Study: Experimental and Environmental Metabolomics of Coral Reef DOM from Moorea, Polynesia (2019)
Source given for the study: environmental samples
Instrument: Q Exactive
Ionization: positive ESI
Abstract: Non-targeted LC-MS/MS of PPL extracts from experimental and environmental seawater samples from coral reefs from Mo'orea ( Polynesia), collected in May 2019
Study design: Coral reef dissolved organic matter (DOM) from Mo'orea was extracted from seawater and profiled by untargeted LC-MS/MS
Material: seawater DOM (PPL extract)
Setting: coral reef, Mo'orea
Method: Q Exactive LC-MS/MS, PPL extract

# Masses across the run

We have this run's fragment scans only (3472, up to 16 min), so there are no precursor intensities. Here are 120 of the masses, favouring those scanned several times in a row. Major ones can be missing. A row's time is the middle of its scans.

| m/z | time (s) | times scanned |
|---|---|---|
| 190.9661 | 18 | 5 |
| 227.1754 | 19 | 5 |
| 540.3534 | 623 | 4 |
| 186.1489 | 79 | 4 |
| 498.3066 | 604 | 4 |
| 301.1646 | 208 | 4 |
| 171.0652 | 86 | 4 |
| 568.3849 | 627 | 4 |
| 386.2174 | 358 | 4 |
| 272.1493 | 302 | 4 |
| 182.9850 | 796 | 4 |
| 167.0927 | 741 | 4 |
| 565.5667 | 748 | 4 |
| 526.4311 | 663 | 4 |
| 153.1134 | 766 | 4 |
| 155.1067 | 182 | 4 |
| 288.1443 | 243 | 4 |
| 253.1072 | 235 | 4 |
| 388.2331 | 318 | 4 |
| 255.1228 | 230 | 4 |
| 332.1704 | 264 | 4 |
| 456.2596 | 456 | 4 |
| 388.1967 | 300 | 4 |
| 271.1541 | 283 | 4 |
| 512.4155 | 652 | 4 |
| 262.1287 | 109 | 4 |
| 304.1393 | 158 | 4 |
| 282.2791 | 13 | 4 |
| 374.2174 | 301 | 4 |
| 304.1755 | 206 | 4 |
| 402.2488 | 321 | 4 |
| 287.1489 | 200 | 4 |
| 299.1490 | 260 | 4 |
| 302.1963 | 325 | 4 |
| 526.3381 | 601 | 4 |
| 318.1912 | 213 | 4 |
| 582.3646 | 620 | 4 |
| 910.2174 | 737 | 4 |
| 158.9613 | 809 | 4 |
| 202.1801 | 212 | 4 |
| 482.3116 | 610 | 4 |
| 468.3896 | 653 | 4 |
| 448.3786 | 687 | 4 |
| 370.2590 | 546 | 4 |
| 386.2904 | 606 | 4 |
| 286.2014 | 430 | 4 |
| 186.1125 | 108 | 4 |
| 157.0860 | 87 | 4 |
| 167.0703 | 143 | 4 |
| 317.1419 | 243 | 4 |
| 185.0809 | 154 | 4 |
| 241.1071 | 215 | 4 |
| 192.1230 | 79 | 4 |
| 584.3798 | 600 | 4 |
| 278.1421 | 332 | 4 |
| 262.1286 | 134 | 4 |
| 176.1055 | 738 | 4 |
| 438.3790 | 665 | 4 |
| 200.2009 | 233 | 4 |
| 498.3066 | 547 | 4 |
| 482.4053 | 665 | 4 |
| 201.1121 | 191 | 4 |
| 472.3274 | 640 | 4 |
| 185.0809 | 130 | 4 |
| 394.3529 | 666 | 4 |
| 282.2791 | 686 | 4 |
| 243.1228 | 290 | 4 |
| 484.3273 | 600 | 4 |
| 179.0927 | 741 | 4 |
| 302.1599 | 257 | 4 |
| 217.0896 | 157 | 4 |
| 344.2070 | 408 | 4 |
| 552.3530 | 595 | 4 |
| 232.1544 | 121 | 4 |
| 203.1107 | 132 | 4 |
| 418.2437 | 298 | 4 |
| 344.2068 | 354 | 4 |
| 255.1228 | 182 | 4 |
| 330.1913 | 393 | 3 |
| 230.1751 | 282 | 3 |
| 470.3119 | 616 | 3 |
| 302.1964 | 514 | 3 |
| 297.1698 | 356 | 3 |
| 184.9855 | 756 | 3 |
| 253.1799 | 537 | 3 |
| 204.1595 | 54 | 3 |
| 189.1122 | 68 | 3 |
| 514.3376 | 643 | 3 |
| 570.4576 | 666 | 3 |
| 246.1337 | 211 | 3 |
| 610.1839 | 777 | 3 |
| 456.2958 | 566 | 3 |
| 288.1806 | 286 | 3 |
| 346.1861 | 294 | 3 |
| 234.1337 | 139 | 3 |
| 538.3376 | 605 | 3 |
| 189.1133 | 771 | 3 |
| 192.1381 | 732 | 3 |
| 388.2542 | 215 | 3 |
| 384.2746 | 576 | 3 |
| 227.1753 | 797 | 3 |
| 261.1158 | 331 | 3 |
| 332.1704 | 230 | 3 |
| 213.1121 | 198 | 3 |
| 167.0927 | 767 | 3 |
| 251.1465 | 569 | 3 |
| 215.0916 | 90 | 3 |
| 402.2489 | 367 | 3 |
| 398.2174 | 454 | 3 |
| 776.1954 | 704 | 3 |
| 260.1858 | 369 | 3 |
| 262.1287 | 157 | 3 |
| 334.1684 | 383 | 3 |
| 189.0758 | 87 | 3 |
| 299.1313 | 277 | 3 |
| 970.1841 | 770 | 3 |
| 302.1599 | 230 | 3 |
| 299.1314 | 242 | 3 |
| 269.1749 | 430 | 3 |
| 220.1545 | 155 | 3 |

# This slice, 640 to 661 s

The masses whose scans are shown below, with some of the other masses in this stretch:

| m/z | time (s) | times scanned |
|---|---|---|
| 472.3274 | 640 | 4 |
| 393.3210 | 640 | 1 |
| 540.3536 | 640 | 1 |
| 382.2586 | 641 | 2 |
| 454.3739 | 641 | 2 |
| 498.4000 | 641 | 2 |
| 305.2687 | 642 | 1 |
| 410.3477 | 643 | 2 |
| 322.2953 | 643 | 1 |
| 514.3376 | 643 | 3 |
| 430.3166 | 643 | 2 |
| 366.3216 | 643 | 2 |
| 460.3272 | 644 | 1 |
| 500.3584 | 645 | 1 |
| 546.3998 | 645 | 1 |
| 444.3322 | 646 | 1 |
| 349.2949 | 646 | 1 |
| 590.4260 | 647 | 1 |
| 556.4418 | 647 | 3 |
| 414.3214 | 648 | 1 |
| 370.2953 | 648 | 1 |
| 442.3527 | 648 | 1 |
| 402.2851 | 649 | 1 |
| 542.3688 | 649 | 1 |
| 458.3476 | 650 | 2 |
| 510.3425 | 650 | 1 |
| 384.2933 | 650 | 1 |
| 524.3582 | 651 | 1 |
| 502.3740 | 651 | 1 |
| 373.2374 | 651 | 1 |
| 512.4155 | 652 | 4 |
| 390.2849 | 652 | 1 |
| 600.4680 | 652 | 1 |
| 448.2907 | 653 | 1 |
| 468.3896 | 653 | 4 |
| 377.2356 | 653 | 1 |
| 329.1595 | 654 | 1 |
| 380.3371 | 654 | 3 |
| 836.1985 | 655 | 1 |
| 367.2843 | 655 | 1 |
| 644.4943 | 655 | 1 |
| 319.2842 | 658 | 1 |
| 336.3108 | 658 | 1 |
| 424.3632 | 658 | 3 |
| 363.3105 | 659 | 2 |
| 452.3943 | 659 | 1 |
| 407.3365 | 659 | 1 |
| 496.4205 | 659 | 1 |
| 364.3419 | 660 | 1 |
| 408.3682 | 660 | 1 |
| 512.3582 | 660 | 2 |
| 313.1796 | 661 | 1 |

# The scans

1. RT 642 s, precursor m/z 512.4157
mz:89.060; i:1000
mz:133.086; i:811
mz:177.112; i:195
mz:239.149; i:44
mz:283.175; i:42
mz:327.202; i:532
Ion C26H58NO8+, likely [M+NH4]+ of C26H54O8; structure open.
Annotated peaks: m/z 89.060 C4H9O2+; m/z 177.112 C8H17O4+; m/z 239.149 C10H23O6+; m/z 283.175 C12H27O7+; m/z 327.202 C14H31O8+ loss of C12H27N

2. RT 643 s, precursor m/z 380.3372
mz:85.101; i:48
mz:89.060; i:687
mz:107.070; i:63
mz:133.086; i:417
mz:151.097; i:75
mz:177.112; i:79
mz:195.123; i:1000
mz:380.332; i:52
Tentatively 3,6,9,12-Tetraoxatetracosan-1-ol, CCCCCCCCCCCCOCCOCCOCCOCCO or a related isomer (C20H42O5, [M+NH4]+).
Annotated peaks: m/z 85.101 C6H13+; m/z 107.070 C4H11O3+; m/z 151.097 C6H15O4+; m/z 195.123 C8H19O5+ loss of C12H27N

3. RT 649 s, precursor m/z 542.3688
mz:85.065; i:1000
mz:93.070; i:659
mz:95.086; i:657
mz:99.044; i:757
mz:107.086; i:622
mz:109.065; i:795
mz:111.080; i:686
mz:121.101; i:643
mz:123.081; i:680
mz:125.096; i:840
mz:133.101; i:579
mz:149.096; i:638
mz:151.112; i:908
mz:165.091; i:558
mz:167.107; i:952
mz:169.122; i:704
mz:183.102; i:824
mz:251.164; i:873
Ion C29H52NO8+, likely [M+NH4]+ of C29H48O8; structure open.
Annotated peaks: m/z 85.065 C5H9O+; m/z 93.070 C7H9+; m/z 95.086 C7H11+; m/z 99.044 C5H7O2+; m/z 107.086 C8H11+; m/z 109.065 C7H9O+; m/z 111.080 C7H11O+; m/z 151.112 C10H15O+; m/z 169.122 C10H17O2+; m/z 251.164 C15H23O3+

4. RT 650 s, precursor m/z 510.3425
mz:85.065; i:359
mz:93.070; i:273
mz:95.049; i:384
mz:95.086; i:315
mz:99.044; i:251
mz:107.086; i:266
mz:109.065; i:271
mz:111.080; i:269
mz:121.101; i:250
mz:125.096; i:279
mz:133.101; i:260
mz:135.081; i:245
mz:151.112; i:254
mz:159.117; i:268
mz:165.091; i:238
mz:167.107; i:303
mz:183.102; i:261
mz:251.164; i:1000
Ion C28H48NO7+, likely [M+NH4]+ of C28H44O7; structure open.
Annotated peaks: m/z 85.065 C5H9O+; m/z 93.070 C7H9+; m/z 95.049 C6H7O+; m/z 95.086 C7H11+; m/z 99.044 C5H7O2+; m/z 107.086 C8H11+; m/z 109.065 C7H9O+; m/z 111.080 C7H11O+; m/z 151.112 C10H15O+; m/z 159.117 C12H15+; m/z 251.164 C15H23O3+

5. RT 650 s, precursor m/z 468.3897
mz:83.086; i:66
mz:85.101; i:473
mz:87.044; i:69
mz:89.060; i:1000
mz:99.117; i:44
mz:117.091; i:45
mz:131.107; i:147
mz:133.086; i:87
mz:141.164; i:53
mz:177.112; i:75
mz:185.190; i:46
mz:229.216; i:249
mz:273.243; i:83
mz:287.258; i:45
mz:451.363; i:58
Ion C24H54NO7+, likely [M+NH4]+ of C24H50O7; structure open. Likely class: Organooxygen compounds.
Annotated peaks: m/z 83.086 C6H11+; m/z 85.101 C6H13+; m/z 87.044 C4H7O2+; m/z 99.117 C7H15+; m/z 117.091 C6H13O2+; m/z 131.107 C7H15O2+; m/z 141.164 C10H21+; m/z 185.190 C12H25O+; m/z 229.216 C14H29O2+; m/z 451.363 C24H51O7+ loss of NH3

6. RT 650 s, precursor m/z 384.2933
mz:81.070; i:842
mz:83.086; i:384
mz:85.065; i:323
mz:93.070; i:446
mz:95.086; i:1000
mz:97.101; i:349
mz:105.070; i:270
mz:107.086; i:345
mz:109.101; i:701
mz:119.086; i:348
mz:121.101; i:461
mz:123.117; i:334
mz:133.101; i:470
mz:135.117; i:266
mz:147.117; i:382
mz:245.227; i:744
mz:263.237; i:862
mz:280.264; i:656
C22H42NO2S+ fits the precursor's mass; [M+H]+ of C22H41NO2S. Structure not assigned.
Annotated peaks: m/z 81.070 C6H9+; m/z 83.086 C6H11+; m/z 85.065 C5H9O+; m/z 93.070 C7H9+; m/z 95.086 C7H11+; m/z 97.101 C7H13+; m/z 105.070 C8H9+; m/z 107.086 C8H11+; m/z 109.101 C8H13+; m/z 119.086 C9H11+; m/z 123.117 C9H15+; m/z 135.117 C10H15+; m/z 147.117 C11H15+; m/z 245.227 C18H29+; m/z 263.237 C18H31O+ loss of C4H11NOS; m/z 280.264 C18H34NO+ loss of C4H8OS

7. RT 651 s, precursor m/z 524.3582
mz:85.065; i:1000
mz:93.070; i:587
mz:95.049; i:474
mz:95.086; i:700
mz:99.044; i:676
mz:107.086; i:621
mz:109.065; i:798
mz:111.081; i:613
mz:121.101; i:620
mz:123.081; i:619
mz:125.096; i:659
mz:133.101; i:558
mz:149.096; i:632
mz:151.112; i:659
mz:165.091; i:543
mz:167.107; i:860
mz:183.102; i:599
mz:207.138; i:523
Ion C29H50NO7+, likely [M+NH4]+ of C29H46O7; structure open.
Annotated peaks: m/z 85.065 C5H9O+; m/z 93.070 C7H9+; m/z 95.049 C6H7O+; m/z 95.086 C7H11+; m/z 99.044 C5H7O2+; m/z 107.086 C8H11+; m/z 109.065 C7H9O+; m/z 111.081 C7H11O+; m/z 151.112 C10H15O+; m/z 207.138 C13H19O2+

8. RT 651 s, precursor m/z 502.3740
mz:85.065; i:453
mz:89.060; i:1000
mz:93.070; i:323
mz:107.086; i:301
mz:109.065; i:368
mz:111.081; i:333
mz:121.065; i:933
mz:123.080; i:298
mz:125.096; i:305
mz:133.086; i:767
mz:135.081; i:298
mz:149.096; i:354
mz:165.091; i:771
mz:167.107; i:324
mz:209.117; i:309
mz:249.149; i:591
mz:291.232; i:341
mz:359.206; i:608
Ion formula C27H52NO7+; adduct and structure open.
Annotated peaks: m/z 85.065 C5H9O+; m/z 93.070 C7H9+; m/z 107.086 C8H11+; m/z 109.065 C7H9O+; m/z 111.081 C7H11O+; m/z 209.117 C12H17O3+; m/z 249.149 C15H21O3+; m/z 359.206 C18H31O7+ loss of C9H21N

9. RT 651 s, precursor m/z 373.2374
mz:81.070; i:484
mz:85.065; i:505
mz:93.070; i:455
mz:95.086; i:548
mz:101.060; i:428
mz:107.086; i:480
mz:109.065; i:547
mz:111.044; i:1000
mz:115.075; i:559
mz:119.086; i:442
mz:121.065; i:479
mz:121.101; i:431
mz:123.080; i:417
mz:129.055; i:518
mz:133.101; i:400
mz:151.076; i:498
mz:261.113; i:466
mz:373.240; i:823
Ion formula C23H33O4+; adduct and structure open.
Annotated peaks: m/z 81.070 C6H9+; m/z 85.065 C5H9O+; m/z 93.070 C7H9+; m/z 95.086 C7H11+; m/z 101.060 C5H9O2+; m/z 107.086 C8H11+; m/z 109.065 C7H9O+; m/z 111.044 C6H7O2+; m/z 115.075 C6H11O2+; m/z 119.086 C9H11+; m/z 129.055 C6H9O3+; m/z 261.113 C15H17O4+ loss of C8H16; m/z 373.240 C23H33O4+ precursor

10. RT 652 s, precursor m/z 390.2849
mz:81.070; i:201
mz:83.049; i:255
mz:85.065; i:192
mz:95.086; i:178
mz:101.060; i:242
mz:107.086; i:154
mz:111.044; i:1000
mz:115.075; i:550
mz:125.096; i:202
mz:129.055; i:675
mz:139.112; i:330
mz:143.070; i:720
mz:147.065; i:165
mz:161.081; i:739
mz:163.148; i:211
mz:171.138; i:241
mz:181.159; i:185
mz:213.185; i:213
Ion C20H40NO6+, likely [M+NH4]+ of C20H36O6; structure open.
Annotated peaks: m/z 81.070 C6H9+; m/z 83.049 C5H7O+; m/z 85.065 C5H9O+; m/z 95.086 C7H11+; m/z 101.060 C5H9O2+; m/z 107.086 C8H11+; m/z 111.044 C6H7O2+; m/z 115.075 C6H11O2+; m/z 129.055 C6H9O3+; m/z 139.112 C9H15O+; m/z 143.070 C7H11O3+; m/z 147.065 C6H11O4+; m/z 161.081 C7H13O4+; m/z 163.148 C12H19+; m/z 171.138 C10H19O2+; m/z 181.159 C12H21O+; m/z 213.185 C13H25O2+ loss of C7H15NO4

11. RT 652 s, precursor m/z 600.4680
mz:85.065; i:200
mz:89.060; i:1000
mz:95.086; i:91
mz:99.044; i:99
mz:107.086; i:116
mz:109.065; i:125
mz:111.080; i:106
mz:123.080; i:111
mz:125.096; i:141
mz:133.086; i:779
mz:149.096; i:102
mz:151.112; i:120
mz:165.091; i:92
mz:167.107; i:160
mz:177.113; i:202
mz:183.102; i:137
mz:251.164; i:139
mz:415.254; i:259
[M+NH4]+ of C30H62O10; probably Polidocanol, CCCCCCCCCCCCOCCOCCOCCOCCOCCOCCOCCOCCOCCO or a near isomer.
Annotated peaks: m/z 85.065 C5H9O+; m/z 89.060 C4H9O2+; m/z 95.086 C7H11+; m/z 99.044 C5H7O2+; m/z 107.086 C8H11+; m/z 109.065 C7H9O+; m/z 111.080 C7H11O+; m/z 151.112 C10H15O+; m/z 177.113 C8H17O4+; m/z 251.164 C15H23O3+; m/z 415.254 C18H39O10+ loss of C12H27N

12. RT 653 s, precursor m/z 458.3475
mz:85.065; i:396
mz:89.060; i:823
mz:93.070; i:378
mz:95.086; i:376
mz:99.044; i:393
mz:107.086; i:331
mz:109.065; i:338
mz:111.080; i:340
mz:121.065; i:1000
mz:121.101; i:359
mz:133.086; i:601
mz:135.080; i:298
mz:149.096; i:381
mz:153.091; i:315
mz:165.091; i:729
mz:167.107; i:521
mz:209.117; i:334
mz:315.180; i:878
Best ion formula, uncertain: C25H48NO6+.
Annotated peaks: m/z 85.065 C5H9O+; m/z 93.070 C7H9+; m/z 95.086 C7H11+; m/z 99.044 C5H7O2+; m/z 107.086 C8H11+; m/z 109.065 C7H9O+; m/z 111.080 C7H11O+; m/z 209.117 C12H17O3+; m/z 315.180 C16H27O6+ loss of C9H21N

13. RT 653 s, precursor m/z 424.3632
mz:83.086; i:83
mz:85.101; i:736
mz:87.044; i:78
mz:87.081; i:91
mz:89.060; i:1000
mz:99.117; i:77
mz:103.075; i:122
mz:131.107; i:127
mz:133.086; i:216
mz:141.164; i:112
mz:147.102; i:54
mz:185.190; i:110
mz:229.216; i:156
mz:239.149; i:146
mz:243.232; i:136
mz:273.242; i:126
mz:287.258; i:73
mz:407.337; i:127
[M+NH4]+ of C22H46O6; probably Laureth-5, CCCCCCCCCCCCOCCOCCOCCOCCOCCO or a near isomer.
Annotated peaks: m/z 83.086 C6H11+; m/z 85.101 C6H13+; m/z 87.044 C4H7O2+; m/z 87.081 C5H11O+; m/z 99.117 C7H15+; m/z 103.075 C5H11O2+; m/z 131.107 C7H15O2+; m/z 141.164 C10H21+; m/z 147.102 C7H15O3+; m/z 185.190 C12H25O+; m/z 229.216 C14H29O2+; m/z 239.149 C10H23O6+ loss of C12H27N; m/z 407.337 C22H47O6+ loss of NH3

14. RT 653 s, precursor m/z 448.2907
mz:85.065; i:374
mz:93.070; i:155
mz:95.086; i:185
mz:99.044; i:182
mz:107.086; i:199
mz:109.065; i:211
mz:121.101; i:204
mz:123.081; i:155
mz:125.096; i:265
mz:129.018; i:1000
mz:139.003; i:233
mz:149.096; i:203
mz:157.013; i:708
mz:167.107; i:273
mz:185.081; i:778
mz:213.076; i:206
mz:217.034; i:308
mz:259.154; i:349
Best ion formula, uncertain: C22H42NO8+.
Annotated peaks: m/z 85.065 C5H9O+; m/z 93.070 C7H9+; m/z 95.086 C7H11+; m/z 99.044 C5H7O2+; m/z 107.086 C8H11+; m/z 109.065 C7H9O+; m/z 129.018 C5H5O4+; m/z 157.013 C6H5O5+; m/z 185.081 C9H13O4+; m/z 213.076 C10H13O5+; m/z 217.034 C8H9O7+; m/z 259.154 C13H23O5+ loss of C9H19NO3

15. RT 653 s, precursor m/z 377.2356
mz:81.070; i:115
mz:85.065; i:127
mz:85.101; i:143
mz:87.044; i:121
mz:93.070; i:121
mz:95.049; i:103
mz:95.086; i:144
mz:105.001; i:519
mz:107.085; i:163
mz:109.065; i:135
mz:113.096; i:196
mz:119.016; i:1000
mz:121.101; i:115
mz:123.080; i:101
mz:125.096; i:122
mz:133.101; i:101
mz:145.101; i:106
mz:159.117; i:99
Ion C19H37O5S+, likely [M+H]+ of C19H36O5S; structure open. This scan alone may not settle the call.
Annotated peaks: m/z 81.070 C6H9+; m/z 85.065 C5H9O+; m/z 85.101 C6H13+; m/z 87.044 C4H7O2+; m/z 93.070 C7H9+; m/z 95.049 C6H7O+; m/z 95.086 C7H11+; m/z 105.001 C3H5O2S+; m/z 107.085 C8H11+; m/z 109.065 C7H9O+; m/z 113.096 C7H13O+; m/z 119.016 C4H7O2S+; m/z 159.117 C12H15+

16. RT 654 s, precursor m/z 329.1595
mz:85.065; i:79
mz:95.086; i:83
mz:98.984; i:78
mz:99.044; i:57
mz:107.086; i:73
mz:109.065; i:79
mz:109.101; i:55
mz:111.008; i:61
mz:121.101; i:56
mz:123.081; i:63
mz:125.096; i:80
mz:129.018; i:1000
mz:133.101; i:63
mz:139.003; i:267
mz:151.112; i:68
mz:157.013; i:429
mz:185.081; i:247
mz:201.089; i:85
Ion formula C16H25O7+; adduct and structure open.
Annotated peaks: m/z 85.065 C5H9O+; m/z 95.086 C7H11+; m/z 99.044 C5H7O2+; m/z 107.086 C8H11+; m/z 109.065 C7H9O+; m/z 109.101 C8H13+; m/z 111.008 C5H3O3+; m/z 129.018 C5H5O4+; m/z 151.112 C10H15O+ loss of C6H10O6; m/z 157.013 C6H5O5+ loss of C10H20O2; m/z 185.081 C9H13O4+ loss of C7H12O3

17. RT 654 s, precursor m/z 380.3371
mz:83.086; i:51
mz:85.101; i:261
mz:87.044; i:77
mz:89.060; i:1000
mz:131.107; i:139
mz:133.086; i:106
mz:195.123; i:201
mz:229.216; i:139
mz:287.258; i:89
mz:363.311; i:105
3,6,9,12-Tetraoxatetracosan-1-ol, CCCCCCCCCCCCOCCOCCOCCOCCO or a close isomer (C20H42O5, [M+NH4]+).
Structure candidates for C20H42O5 [M+NH4]+, most likely first: 0.33 3,6,9,12-Tetraoxatetracosan-1-ol, CCCCCCCCCCCCOCCOCCOCCOCCO; 0.07 CCCCCCCCCCOCCOCCOCC(C)OCC(C)O (in silico); 0.60 none of these
Annotated peaks: m/z 83.086 C6H11+; m/z 85.101 C6H13+; m/z 87.044 C4H7O2+; m/z 131.107 C7H15O2+; m/z 195.123 C8H19O5+ loss of C12H27N; m/z 287.258 C17H35O3+; m/z 363.311 C20H43O5+ loss of NH3

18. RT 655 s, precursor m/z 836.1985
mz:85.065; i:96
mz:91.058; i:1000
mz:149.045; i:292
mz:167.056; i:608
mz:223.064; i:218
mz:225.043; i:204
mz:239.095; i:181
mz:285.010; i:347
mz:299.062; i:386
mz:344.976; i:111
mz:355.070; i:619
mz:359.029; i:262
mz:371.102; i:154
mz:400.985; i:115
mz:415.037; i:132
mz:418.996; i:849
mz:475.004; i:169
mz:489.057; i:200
Reads as siloxane background ion.

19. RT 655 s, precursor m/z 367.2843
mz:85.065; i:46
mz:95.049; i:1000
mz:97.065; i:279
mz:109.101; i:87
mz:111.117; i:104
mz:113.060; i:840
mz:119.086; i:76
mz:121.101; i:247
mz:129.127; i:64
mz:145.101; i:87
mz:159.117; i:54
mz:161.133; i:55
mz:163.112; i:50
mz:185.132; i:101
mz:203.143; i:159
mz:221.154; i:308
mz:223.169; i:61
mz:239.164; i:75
Ion formula C22H39O4+; adduct and structure open.
Annotated peaks: m/z 85.065 C5H9O+; m/z 95.049 C6H7O+; m/z 97.065 C6H9O+; m/z 109.101 C8H13+; m/z 111.117 C8H15+; m/z 113.060 C6H9O2+; m/z 119.086 C9H11+; m/z 129.127 C8H17O+; m/z 159.117 C12H15+; m/z 161.133 C12H17+; m/z 163.112 C11H15O+; m/z 185.132 C14H17+; m/z 221.154 C14H21O2+ loss of C8H18O2; m/z 223.169 C14H23O2+ loss of C8H16O2; m/z 239.164 C14H23O3+ loss of C8H16O

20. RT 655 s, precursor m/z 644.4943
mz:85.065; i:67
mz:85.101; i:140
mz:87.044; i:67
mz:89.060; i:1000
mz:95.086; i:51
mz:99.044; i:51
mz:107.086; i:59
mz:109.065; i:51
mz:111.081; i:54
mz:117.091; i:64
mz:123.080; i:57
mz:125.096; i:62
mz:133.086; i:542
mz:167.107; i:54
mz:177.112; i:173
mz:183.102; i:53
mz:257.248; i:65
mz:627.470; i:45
Tentatively CCCCCCCCCCCCOCCOCCOCCOCCOCCOCCOCCOCCOCCOCCO or a related isomer (C32H66O11, [M+NH4]+). This scan alone may not settle the call.
Annotated peaks: m/z 85.065 C5H9O+; m/z 85.101 C6H13+; m/z 87.044 C4H7O2+; m/z 89.060 C4H9O2+; m/z 95.086 C7H11+; m/z 99.044 C5H7O2+; m/z 107.086 C8H11+; m/z 109.065 C7H9O+; m/z 111.081 C7H11O+; m/z 117.091 C6H13O2+; m/z 177.112 C8H17O4+; m/z 257.248 C16H33O2+; m/z 627.470 C32H67O11+ loss of NH3

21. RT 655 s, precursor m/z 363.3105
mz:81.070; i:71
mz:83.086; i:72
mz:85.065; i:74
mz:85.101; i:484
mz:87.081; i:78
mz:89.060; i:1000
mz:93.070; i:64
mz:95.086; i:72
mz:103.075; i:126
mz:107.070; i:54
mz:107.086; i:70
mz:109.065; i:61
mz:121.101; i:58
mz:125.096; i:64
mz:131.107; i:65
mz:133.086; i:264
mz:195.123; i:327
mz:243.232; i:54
Comes out with scan 17, and the two masses fit one molecule, C20H42O5, as [M+NH4]+ there and [M+H]+ here. Tentatively 3,6,9,12-Tetraoxatetracosan-1-ol, CCCCCCCCCCCCOCCOCCOCCOCCO or a related isomer (C20H42O5, [M+H]+).
Structure candidates for C20H42O5 [M+H]+, most likely first: 0.29 3,6,9,12-Tetraoxatetracosan-1-ol, CCCCCCCCCCCCOCCOCCOCCOCCO; 0.03 2-[2-[2-[2-(3-methylundecoxy)ethoxy]ethoxy]ethoxy]ethanol, CCCCCCCCC(C)CCOCCOCCOCCOCCO; 0.68 none of these
Annotated peaks: m/z 81.070 C6H9+; m/z 83.086 C6H11+; m/z 85.065 C5H9O+; m/z 85.101 C6H13+; m/z 87.081 C5H11O+; m/z 93.070 C7H9+; m/z 95.086 C7H11+; m/z 103.075 C5H11O2+; m/z 107.070 C4H11O3+; m/z 107.086 C8H11+; m/z 109.065 C7H9O+; m/z 131.107 C7H15O2+; m/z 195.123 C8H19O5+ loss of C12H24; m/z 243.232 C15H31O2+ loss of C5H12O3

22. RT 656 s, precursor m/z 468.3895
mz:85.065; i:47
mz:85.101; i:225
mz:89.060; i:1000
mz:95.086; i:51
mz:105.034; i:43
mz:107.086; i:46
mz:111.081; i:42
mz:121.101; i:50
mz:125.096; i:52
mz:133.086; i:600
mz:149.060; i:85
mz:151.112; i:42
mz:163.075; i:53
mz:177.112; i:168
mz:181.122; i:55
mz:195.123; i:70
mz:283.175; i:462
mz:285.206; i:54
Ion C24H54NO7+, likely [M+NH4]+ of C24H50O7; structure open.
Structure candidates for C24H50O7 [M+NH4]+, most likely first: 0.38 Hexaethylene glycol monododecyl ether, CCCCCCCCCCCCOCCOCCOCCOCCOCCOCCO; 0.05 CCCCCCCCCCC(C)OCCOCCOCCOCCOCCOCCO (in silico); 0.57 none of these
Annotated peaks: m/z 85.065 C5H9O+; m/z 85.101 C6H13+; m/z 95.086 C7H11+; m/z 105.034 C7H5O+; m/z 107.086 C8H11+; m/z 111.081 C7H11O+; m/z 149.060 C9H9O2+; m/z 151.112 C10H15O+; m/z 163.075 C10H11O2+; m/z 181.122 C11H17O2+; m/z 195.123 C8H19O5+; m/z 283.175 C12H27O7+ loss of C12H27N

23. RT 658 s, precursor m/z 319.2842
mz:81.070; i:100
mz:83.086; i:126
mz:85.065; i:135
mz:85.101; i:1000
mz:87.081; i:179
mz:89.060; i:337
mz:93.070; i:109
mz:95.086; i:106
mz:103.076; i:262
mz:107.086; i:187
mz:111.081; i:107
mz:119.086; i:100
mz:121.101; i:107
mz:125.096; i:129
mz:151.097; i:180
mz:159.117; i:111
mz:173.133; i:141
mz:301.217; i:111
Tentatively Triethylene Glycol Monododecyl Ether, CCCCCCCCCCCCOCCOCCOCCO or a related isomer (C18H38O4, [M+H]+).
Annotated peaks: m/z 81.070 C6H9+; m/z 83.086 C6H11+; m/z 85.065 C5H9O+; m/z 85.101 C6H13+; m/z 87.081 C5H11O+; m/z 93.070 C7H9+; m/z 95.086 C7H11+; m/z 103.076 C5H11O2+; m/z 107.086 C8H11+; m/z 111.081 C7H11O+; m/z 119.086 C9H11+; m/z 151.097 C6H15O4+ loss of C12H24

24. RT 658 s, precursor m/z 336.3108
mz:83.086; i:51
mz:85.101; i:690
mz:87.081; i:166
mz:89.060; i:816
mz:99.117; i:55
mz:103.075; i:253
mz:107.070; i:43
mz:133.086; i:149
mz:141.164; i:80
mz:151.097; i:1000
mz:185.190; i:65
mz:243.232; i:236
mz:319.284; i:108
Appears at about the same time as scan 23, and together they fit one molecule, C18H38O4, as [M+H]+ there and [M+NH4]+ here. Tentatively Triethylene Glycol Monododecyl Ether, CCCCCCCCCCCCOCCOCCOCCO or a related isomer (C18H38O4, [M+NH4]+).
Annotated peaks: m/z 83.086 C6H11+; m/z 85.101 C6H13+; m/z 87.081 C5H11O+; m/z 99.117 C7H15+; m/z 103.075 C5H11O2+; m/z 107.070 C4H11O3+; m/z 141.164 C10H21+; m/z 151.097 C6H15O4+ loss of C12H27N; m/z 243.232 C15H31O2+; m/z 319.284 C18H39O4+ loss of NH3

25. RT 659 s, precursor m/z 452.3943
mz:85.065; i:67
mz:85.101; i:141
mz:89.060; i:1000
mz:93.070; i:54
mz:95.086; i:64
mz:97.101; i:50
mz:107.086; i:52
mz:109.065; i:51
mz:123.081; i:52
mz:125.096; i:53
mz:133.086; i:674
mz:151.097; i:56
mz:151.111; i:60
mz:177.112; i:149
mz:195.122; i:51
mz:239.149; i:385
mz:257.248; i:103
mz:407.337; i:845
Tentatively CCCCCCCCCCCCCCOCCOCCOCCOCCOCCO or a related isomer (C24H50O6, [M+NH4]+).
Structure candidates for C24H50O6 [M+NH4]+, most likely first: 0.27 CCCCCCCCCCCCCCOCCOCCOCCOCCOCCO; 0.73 none of these
Annotated peaks: m/z 85.065 C5H9O+; m/z 85.101 C6H13+; m/z 93.070 C7H9+; m/z 95.086 C7H11+; m/z 97.101 C7H13+; m/z 107.086 C8H11+; m/z 109.065 C7H9O+; m/z 151.097 C6H15O4+; m/z 151.111 C10H15O+; m/z 195.122 C8H19O5+; m/z 239.149 C10H23O6+; m/z 407.337 C22H47O6+ loss of C2H7N

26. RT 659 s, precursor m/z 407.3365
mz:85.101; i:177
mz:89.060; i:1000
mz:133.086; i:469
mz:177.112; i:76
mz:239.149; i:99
Elutes with scan 13, and together they fit one molecule, C22H46O6, as [M+NH4]+ there and [M+H]+ here. [M+H]+ of C22H46O6. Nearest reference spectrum Laureth-5, CCCCCCCCCCCCOCCOCCOCCOCCOCCO; the fit is partial, so an isomer is as likely. Chain isomers are possible.
Annotated peaks: m/z 85.101 C6H13+; m/z 239.149 C10H23O6+ loss of C12H24

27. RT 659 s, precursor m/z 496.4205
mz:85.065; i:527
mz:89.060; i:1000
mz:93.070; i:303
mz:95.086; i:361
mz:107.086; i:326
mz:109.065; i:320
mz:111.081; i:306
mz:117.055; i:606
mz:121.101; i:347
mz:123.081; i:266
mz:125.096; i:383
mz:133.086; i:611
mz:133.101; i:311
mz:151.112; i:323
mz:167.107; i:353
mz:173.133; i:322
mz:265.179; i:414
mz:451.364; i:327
Tentatively 3,6,9,12,15,18-Hexaoxadotriacontan-1-ol, CCCCCCCCCCCCCCOCCOCCOCCOCCOCCOCCO or a related isomer (C26H54O7, [M+NH4]+). This scan alone may not settle the call.
Structure candidates for C26H54O7 [M+NH4]+, most likely first: 0.24 3,6,9,12,15,18-Hexaoxadotriacontan-1-ol, CCCCCCCCCCCCCCOCCOCCOCCOCCOCCOCCO; 0.76 none of these
Annotated peaks: m/z 85.065 C5H9O+; m/z 93.070 C7H9+; m/z 95.086 C7H11+; m/z 107.086 C8H11+; m/z 109.065 C7H9O+; m/z 111.081 C7H11O+; m/z 117.055 C5H9O3+; m/z 151.112 C10H15O+; m/z 173.133 C13H17+; m/z 451.364 C24H51O7+ loss of C2H7N

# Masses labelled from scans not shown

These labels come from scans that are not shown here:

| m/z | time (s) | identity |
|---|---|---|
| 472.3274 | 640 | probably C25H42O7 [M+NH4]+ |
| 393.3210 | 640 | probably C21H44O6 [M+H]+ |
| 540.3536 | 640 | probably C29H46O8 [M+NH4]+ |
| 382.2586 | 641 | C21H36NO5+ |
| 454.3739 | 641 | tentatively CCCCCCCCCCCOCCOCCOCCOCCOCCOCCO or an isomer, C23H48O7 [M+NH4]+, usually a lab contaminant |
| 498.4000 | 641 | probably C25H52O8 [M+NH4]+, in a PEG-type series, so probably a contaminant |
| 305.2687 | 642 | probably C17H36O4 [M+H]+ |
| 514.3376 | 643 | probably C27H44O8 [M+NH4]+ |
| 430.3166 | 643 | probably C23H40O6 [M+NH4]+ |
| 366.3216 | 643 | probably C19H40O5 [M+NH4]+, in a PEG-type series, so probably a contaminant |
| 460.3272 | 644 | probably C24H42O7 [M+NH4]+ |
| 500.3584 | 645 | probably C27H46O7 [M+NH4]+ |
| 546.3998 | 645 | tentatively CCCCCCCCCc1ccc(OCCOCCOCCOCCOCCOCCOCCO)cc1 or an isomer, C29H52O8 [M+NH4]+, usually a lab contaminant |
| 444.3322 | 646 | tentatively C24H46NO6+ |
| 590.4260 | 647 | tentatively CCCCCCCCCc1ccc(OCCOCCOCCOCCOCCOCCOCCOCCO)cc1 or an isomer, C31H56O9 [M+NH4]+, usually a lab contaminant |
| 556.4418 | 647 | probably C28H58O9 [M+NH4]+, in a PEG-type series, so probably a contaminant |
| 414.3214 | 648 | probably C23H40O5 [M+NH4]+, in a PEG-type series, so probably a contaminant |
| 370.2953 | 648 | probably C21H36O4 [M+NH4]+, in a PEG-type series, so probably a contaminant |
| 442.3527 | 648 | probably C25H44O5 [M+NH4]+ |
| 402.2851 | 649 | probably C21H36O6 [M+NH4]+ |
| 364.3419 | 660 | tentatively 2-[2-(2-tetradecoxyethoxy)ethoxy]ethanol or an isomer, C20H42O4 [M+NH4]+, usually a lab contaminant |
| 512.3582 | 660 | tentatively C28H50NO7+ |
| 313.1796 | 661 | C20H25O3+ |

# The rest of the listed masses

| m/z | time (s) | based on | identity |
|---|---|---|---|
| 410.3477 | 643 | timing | probably [M+NH4]+ of the molecule that gives 393.3210 (C21H44O6) |
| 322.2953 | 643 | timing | probably [M+NH4]+ of the molecule that gives 305.2687 (C17H36O4) |
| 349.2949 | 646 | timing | probably [M+H]+ of the molecule that gives 366.3216 (C19H40O5), in a PEG-type series, so probably a contaminant |
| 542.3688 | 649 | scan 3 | probably C29H48O8 [M+NH4]+ |
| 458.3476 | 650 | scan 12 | tentatively C25H48NO6+, in a PEG-type series, so probably a contaminant |
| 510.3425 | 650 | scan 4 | probably C28H44O7 [M+NH4]+ |
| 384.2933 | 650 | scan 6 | probably C22H41NO2S [M+H]+ |
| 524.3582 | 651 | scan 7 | probably C29H46O7 [M+NH4]+ |
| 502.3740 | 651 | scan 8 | C27H52NO7+, in a PEG-type series, so probably a contaminant |
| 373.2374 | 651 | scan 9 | C23H33O4+ |
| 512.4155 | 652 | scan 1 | probably C26H54O8 [M+NH4]+, in a PEG-type series, so probably a contaminant |
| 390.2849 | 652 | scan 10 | probably C20H36O6 [M+NH4]+ |
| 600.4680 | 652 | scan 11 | likely Polidocanol or an isomer, C30H62O10 [M+NH4]+, usually a lab contaminant |
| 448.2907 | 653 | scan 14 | tentatively C22H42NO8+ |
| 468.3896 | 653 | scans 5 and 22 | probably C24H50O7 [M+NH4]+, in a PEG-type series, so probably a contaminant |
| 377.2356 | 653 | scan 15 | probably C19H36O5S [M+H]+ |
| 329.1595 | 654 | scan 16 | C16H25O7+ |
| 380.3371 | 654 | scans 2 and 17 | 3,6,9,12-Tetraoxatetracosan-1-ol or an isomer, C20H42O5 [M+NH4]+, usually a lab contaminant |
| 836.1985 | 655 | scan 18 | probably a siloxane background ion |
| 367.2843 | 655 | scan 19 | C22H39O4+ |
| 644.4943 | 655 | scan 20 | tentatively CCCCCCCCCCCCOCCOCCOCCOCCOCCOCCOCCOCCOCCOCCO or an isomer, C32H66O11 [M+NH4]+, usually a lab contaminant |
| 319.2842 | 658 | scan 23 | tentatively Triethylene Glycol Monododecyl Ether or an isomer, C18H38O4 [M+H]+, usually a lab contaminant |
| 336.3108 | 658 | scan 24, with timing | probably [M+NH4]+ of the molecule that gives 319.2842 (tentatively Triethylene Glycol Monododecyl Ether or an isomer), usually a lab contaminant |
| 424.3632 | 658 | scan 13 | likely Laureth-5 or an isomer, C22H46O6 [M+NH4]+, usually a lab contaminant |
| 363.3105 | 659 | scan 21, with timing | probably [M+H]+ of the molecule that gives 380.3371 (3,6,9,12-Tetraoxatetracosan-1-ol or an isomer), usually a lab contaminant |
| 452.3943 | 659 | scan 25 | tentatively CCCCCCCCCCCCCCOCCOCCOCCOCCOCCO or an isomer, C24H50O6 [M+NH4]+, usually a lab contaminant |
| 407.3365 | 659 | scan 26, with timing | probably [M+H]+ of the molecule that gives 424.3632 (likely Laureth-5 or an isomer), usually a lab contaminant |
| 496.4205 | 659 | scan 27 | tentatively 3,6,9,12,15,18-Hexaoxadotriacontan-1-ol or an isomer, C26H54O7 [M+NH4]+, usually a lab contaminant |
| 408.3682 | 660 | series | probably an ethoxylated polymer, in a series 44.026 Da apart in neutral mass |

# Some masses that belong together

- At 640 s, 2 masses probably come from one molecule, C21H44O6: 393.3210 [M+H]+ and 410.3477 [M+NH4]+.
- At 642 s, 2 masses probably come from one molecule, C17H36O4: 305.2687 [M+H]+ and 322.2953 [M+NH4]+.
- At 643 s, 2 masses probably come from one molecule, C19H40O5, in a PEG-type series, so probably a contaminant: 366.3216 [M+NH4]+ and 349.2949 [M+H]+.
- At 654 s, 2 masses probably come from one molecule, 3,6,9,12-Tetraoxatetracosan-1-ol or an isomer (C20H42O5), usually a lab contaminant: 380.3371 [M+NH4]+ and 363.3105 [M+H]+.
- At 658 s, 2 masses probably come from one molecule, tentatively Triethylene Glycol Monododecyl Ether or an isomer (C18H38O4), usually a lab contaminant: 319.2842 [M+H]+ and 336.3108 [M+NH4]+.
- At 658 s, 2 masses probably come from one molecule, likely Laureth-5 or an isomer (C22H46O6), usually a lab contaminant: 424.3632 [M+NH4]+ and 407.3365 [M+H]+.